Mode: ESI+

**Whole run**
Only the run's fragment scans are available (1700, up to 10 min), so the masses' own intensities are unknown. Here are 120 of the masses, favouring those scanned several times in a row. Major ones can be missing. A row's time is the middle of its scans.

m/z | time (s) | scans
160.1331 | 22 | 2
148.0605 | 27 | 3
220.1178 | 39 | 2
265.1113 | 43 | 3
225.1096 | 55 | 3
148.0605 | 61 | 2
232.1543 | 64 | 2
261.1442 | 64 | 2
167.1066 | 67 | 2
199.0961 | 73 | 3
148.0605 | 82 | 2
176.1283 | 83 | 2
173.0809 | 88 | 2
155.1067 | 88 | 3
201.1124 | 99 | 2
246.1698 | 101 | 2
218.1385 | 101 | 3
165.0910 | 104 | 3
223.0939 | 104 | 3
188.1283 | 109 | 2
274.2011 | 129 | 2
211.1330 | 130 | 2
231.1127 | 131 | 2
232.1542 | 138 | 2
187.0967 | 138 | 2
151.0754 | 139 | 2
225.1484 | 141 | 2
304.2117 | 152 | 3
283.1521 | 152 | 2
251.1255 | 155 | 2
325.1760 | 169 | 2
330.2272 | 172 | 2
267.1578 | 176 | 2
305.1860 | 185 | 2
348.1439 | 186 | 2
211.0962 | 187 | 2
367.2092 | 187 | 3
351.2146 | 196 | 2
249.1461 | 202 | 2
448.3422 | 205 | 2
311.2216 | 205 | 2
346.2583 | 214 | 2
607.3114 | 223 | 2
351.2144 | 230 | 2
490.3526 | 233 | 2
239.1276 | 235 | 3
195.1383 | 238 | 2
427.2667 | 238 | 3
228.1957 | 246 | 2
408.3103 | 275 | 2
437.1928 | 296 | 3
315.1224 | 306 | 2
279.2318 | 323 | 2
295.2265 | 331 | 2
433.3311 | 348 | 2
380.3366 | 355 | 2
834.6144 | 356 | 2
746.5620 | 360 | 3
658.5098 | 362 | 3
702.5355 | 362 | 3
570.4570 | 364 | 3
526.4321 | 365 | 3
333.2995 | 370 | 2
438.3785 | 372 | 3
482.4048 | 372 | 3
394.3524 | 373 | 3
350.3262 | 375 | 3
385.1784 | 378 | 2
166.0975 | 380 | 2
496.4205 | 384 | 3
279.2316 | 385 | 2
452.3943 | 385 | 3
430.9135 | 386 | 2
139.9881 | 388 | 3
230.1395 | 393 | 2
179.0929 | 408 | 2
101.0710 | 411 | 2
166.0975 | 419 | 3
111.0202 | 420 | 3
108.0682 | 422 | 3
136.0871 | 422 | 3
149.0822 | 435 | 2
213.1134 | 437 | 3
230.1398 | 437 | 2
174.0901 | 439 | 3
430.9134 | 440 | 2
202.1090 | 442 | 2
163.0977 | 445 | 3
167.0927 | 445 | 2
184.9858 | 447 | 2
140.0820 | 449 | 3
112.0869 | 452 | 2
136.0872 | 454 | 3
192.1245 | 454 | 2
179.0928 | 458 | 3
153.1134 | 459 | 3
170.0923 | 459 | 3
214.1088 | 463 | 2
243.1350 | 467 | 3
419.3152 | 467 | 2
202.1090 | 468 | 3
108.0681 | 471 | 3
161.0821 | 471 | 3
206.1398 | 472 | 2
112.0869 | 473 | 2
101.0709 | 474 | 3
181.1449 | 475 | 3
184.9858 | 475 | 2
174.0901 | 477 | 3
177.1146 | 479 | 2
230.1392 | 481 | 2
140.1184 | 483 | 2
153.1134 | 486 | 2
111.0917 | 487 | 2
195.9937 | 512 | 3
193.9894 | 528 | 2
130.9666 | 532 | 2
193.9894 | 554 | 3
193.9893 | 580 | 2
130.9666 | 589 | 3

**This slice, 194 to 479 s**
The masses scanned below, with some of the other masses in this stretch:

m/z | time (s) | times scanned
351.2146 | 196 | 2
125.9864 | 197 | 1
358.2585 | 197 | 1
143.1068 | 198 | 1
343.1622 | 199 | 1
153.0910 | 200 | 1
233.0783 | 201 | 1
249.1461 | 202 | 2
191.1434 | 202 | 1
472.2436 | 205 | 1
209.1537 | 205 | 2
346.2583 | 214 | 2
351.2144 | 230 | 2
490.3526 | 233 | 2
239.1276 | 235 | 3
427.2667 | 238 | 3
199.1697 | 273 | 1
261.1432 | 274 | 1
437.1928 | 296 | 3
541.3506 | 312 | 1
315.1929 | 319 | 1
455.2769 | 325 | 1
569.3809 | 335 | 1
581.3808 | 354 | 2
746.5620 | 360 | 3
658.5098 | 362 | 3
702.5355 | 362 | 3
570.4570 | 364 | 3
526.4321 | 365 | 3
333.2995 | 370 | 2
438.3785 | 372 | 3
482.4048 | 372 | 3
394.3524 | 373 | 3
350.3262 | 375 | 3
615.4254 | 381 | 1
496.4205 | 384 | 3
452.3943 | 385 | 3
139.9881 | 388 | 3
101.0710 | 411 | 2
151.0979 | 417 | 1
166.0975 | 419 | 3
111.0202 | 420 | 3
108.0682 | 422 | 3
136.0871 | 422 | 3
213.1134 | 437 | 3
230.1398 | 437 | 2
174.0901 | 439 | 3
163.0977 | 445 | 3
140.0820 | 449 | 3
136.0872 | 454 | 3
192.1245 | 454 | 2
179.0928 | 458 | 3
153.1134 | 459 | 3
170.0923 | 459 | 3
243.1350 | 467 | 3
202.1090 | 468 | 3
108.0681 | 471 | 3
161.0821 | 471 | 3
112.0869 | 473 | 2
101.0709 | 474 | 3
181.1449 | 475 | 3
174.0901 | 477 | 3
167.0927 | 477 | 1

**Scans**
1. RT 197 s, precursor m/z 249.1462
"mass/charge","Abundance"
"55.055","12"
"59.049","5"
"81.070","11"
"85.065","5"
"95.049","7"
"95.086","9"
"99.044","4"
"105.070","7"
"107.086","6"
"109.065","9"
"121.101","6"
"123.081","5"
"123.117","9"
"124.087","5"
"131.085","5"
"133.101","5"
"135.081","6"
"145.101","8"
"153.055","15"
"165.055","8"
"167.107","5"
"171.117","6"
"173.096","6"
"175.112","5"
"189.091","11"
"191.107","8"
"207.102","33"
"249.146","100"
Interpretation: Low-mass fragments fit 123.117 C9H15+, 109.065 C7H9O+, 95.086 C7H11+, 81.070 C6H9+, 55.055 C4H7+.

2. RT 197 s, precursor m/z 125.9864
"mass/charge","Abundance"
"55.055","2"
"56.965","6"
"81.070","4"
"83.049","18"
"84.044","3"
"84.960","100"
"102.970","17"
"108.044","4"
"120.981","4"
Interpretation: Likely calcium adduct ion: CaC3H4NO2+.

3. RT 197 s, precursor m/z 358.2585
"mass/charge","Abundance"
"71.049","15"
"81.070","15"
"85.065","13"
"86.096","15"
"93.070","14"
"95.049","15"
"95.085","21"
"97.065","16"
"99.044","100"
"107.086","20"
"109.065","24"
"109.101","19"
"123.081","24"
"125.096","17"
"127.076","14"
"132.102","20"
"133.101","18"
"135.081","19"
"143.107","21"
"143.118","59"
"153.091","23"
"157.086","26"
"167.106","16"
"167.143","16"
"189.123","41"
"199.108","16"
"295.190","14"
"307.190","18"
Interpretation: Ion formula probably C19H36NO5+. This scan alone may not settle the call.

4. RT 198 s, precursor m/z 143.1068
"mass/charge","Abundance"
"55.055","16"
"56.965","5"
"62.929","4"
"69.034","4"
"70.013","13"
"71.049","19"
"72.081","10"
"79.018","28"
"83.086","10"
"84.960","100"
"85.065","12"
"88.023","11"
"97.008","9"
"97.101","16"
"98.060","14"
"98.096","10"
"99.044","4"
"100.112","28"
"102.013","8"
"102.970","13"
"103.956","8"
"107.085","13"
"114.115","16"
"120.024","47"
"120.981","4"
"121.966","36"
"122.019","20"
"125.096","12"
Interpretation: Ion formula probably C8H15O2+. Much of the strong signal is not assigned to this ion.

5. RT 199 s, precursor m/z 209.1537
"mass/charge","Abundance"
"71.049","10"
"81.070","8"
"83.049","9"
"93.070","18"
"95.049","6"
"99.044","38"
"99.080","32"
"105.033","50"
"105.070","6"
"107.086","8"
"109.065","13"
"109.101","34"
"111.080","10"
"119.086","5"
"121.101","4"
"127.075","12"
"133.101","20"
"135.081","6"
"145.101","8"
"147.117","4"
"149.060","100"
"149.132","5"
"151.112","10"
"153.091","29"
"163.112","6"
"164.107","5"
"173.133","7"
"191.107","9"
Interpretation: Ion C13H21O2+, likely [M+H]+ of C13H20O2; structure open.

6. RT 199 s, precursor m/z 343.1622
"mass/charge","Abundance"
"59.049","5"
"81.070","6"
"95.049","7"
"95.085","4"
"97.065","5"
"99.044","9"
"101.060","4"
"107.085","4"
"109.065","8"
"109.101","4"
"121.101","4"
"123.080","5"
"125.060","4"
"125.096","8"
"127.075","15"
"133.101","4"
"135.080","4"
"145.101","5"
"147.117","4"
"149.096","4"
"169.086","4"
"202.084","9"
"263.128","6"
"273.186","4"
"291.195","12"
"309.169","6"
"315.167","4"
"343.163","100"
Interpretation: Ion formula probably C17H24N2NaO4+.
Chance of each structure for C17H24N2O4 [M+Na]+:
  0.18 COC(=O)C(Cc1ccccc1)NC(=O)C(CC(C)C)NC=O
  0.82 something else

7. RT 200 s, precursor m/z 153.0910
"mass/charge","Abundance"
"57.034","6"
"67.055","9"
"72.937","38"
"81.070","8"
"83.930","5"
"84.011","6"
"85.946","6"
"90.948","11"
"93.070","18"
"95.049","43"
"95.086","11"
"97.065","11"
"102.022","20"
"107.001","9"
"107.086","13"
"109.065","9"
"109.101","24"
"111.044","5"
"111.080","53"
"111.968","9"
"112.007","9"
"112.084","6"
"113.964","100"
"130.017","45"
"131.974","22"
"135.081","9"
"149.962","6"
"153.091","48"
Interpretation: Ion C9H13O2+, likely [M+H]+ of C9H12O2; structure open.

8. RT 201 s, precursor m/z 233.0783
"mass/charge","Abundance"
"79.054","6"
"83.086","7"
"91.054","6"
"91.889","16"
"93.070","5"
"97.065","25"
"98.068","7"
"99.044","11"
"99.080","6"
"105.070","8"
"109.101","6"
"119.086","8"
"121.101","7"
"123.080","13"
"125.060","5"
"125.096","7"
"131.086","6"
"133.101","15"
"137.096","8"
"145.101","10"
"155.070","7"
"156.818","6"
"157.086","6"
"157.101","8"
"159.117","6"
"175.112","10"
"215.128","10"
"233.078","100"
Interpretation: Ion C11H14NaO4+, likely [M+Na]+ of C11H14O4; structure open. This scan alone may not settle the call.

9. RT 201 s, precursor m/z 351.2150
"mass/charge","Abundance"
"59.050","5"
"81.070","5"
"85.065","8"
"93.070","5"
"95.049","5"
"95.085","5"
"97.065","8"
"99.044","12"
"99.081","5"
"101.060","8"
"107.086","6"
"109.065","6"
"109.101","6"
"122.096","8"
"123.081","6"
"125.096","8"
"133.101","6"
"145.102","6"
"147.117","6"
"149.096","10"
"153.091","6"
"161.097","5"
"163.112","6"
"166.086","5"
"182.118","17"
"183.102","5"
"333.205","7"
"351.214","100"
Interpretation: Neutral losses: H2O to 333.205. Low-mass fragments fit 149.096 C10H13O+, 125.096 C8H13O+, 122.096 C8H12N+, 99.044 C5H7O2+, 85.065 C5H9O+.

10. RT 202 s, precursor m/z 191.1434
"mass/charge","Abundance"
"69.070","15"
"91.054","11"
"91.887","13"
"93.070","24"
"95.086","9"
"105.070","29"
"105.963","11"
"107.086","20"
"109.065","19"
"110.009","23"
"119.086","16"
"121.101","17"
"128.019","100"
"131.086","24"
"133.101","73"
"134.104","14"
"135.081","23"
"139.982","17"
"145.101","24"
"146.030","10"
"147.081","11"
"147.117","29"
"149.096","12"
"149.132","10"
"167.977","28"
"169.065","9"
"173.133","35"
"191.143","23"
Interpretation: Composition C13H19O+; not identified further.

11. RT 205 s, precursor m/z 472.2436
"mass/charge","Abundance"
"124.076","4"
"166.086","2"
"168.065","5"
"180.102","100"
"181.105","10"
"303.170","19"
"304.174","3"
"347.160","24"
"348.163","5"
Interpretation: Ion formula probably C25H34N3O6+. This scan alone may not settle the call.

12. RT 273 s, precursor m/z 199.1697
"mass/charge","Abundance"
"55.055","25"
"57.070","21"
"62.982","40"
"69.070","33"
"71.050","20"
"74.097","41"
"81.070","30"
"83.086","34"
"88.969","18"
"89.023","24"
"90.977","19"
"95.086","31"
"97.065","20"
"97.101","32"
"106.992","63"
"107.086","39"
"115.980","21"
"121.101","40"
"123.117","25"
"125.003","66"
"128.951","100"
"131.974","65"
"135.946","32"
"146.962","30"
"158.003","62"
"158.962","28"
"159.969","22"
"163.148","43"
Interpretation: Ion C12H23O2+, likely [M+H]+ of C12H22O2; structure open. Much of the strong signal is not assigned to this ion.

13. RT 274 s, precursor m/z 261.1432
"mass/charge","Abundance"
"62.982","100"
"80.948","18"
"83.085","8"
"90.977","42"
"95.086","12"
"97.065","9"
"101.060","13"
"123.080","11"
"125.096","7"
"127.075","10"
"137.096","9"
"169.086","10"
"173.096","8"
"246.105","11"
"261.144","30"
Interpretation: Likely inorganic or metal-containing ion.

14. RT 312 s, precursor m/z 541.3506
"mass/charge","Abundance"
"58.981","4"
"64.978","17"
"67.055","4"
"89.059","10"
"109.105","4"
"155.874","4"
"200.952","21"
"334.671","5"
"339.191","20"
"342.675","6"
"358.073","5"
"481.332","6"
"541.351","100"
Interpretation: Low-mass fragments fit 89.059 C4H9O2+, 67.055 C5H7+. Possible markers: 89.059 (polyethylene glycol unit).

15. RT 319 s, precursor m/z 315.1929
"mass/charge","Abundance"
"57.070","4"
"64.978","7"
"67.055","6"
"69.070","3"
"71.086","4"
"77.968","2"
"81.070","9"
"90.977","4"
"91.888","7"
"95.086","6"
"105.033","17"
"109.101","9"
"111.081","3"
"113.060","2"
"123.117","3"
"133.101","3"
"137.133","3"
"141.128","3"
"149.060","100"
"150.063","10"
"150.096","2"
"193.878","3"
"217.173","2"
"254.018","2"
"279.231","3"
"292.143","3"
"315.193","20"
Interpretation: Composition C18H28NaO3+; not identified further. This ion alone may not settle the call.

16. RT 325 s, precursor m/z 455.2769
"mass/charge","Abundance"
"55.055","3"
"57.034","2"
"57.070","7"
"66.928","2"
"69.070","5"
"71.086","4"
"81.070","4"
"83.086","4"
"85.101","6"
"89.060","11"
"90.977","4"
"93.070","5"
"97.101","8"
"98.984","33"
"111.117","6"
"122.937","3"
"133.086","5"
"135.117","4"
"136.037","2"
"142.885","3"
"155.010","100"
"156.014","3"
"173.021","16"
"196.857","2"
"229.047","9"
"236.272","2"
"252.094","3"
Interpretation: Composition C21H44O8P+; not identified further. Likely class: Glycerophospholipids.

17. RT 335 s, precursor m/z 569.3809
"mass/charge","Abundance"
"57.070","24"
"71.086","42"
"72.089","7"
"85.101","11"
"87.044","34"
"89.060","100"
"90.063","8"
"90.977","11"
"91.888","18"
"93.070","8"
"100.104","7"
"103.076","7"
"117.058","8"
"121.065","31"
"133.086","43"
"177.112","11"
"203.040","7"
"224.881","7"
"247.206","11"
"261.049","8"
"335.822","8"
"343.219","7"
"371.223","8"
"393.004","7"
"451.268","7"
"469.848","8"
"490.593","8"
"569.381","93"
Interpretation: Low-mass fragments fit 133.086 C6H13O3+, 121.065 C8H9O+, 89.060 C4H9O2+, 87.044 C4H7O2+, 71.086 C5H11+. Possible markers: 133.086 (polyethylene glycol unit), 89.060 (polyethylene glycol unit).

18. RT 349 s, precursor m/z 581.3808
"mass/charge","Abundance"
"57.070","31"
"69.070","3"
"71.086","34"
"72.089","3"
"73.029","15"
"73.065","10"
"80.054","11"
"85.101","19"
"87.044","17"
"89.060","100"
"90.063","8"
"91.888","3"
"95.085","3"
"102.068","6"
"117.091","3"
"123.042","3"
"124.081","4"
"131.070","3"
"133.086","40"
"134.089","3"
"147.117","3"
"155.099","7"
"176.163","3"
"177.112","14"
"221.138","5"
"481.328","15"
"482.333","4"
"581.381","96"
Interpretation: Formula candidates: C29H58O9P+, score 0.50. Low-mass fragments fit 133.086 C6H13O3+, 89.060 C4H9O2+, 85.101 C6H13+, 71.086 C5H11+, 57.070 C4H9+. Possible markers: 133.086 (polyethylene glycol unit), 89.060 (polyethylene glycol unit).

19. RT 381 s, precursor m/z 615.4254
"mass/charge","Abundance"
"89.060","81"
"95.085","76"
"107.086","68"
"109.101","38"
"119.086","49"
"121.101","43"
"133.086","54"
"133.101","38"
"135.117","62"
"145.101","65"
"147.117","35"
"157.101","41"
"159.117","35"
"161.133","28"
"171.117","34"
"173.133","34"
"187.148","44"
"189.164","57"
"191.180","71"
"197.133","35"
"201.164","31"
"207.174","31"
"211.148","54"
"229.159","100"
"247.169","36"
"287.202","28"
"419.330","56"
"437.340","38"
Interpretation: Ion formula probably C37H59O7+.

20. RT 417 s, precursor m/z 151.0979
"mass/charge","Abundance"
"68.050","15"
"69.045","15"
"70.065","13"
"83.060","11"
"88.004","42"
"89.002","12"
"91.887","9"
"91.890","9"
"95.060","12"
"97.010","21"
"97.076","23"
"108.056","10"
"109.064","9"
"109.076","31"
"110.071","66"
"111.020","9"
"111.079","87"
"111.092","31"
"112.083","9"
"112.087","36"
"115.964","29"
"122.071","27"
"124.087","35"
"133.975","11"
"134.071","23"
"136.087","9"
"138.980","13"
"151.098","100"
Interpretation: Composition C7H11N4+; not identified further.

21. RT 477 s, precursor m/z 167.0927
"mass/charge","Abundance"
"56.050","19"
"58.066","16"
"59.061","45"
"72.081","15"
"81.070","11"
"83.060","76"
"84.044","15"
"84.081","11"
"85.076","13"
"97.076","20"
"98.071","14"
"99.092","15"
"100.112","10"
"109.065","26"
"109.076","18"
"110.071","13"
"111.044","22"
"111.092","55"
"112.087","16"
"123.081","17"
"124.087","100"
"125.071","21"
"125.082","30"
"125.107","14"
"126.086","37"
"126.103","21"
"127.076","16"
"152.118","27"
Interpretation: Ion C7H11N4O+, likely [M+H]+ of C7H10N4O; structure open. Likely class: Organonitrogen compounds. This scan alone may not settle the call.
Chance of each structure for C7H10N4O [M+H]+:
  0.06 CC(=O)Nc1nc(C)nc(C)n1 (in silico)
  0.05 CC(=O)Nc1nnc(C)c(C)n1 (in silico)
  0.04 N-[6-(methylamino)pyrimidin-4-yl]acetamide, CNc1cc(NC(C)=O)ncn1
  0.85 something else

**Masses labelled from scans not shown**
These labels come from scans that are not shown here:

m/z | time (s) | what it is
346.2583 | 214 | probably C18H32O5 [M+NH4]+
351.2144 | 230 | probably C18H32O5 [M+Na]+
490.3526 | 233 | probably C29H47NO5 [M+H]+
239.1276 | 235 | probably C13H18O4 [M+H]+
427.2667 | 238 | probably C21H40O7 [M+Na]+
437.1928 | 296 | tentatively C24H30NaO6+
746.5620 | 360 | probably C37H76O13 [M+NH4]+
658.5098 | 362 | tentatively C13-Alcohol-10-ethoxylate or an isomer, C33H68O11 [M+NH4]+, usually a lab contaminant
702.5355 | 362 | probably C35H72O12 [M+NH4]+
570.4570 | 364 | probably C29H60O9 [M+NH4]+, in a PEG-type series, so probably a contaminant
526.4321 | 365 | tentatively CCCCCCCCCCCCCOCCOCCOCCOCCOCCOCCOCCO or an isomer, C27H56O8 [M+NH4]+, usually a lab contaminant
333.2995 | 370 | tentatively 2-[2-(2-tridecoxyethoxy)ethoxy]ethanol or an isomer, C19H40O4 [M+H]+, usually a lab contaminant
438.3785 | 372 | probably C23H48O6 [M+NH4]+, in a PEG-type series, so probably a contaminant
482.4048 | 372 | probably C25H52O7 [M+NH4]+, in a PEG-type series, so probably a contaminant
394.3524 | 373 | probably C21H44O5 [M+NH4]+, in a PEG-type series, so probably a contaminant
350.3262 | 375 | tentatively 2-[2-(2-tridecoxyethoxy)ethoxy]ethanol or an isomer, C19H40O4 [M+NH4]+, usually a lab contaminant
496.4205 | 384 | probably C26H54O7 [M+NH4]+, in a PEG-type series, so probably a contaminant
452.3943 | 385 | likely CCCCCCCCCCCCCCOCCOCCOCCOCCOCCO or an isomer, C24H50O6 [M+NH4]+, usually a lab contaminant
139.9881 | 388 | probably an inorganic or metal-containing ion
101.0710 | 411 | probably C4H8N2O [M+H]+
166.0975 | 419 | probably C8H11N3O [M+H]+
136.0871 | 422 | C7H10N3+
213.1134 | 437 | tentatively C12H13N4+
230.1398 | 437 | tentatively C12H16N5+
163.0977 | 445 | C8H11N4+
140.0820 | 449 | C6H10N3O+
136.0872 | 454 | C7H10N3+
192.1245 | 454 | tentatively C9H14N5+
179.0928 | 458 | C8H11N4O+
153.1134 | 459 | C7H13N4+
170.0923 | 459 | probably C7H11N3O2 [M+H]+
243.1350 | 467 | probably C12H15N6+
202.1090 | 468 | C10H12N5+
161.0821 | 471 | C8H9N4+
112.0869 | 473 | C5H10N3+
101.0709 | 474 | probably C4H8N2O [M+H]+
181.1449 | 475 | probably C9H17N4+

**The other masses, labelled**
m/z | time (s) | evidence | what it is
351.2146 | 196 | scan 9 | unknown
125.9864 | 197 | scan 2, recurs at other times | probably a calcium adduct ion (perhaps background, or a peak's tail)
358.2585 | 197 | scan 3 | tentatively C19H36NO5+
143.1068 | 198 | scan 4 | tentatively C8H15O2+ (the spectrum may be mixed)
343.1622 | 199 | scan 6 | tentatively C17H24N2NaO4+
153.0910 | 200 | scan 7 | probably C9H12O2 [M+H]+
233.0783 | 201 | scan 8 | probably C11H14O4 [M+Na]+
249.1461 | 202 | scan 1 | unknown
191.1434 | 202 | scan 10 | C13H19O+
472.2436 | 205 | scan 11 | tentatively C25H34N3O6+
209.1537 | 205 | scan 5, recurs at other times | probably C13H20O2 [M+H]+ (perhaps background, or a peak's tail)
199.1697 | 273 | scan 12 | probably C12H22O2 [M+H]+ (the spectrum may be mixed)
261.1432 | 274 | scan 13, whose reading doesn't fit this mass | unknown
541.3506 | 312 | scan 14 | unknown
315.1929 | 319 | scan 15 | probably C18H28NaO3+
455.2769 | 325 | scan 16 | C21H44O8P+
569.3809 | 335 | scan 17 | unknown
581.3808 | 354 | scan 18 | unknown
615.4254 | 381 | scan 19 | tentatively C37H59O7+
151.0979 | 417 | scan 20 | C7H11N4+
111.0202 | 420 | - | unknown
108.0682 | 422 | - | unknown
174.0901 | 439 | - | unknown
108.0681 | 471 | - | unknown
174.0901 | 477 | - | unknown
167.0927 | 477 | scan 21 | probably C7H10N4O [M+H]+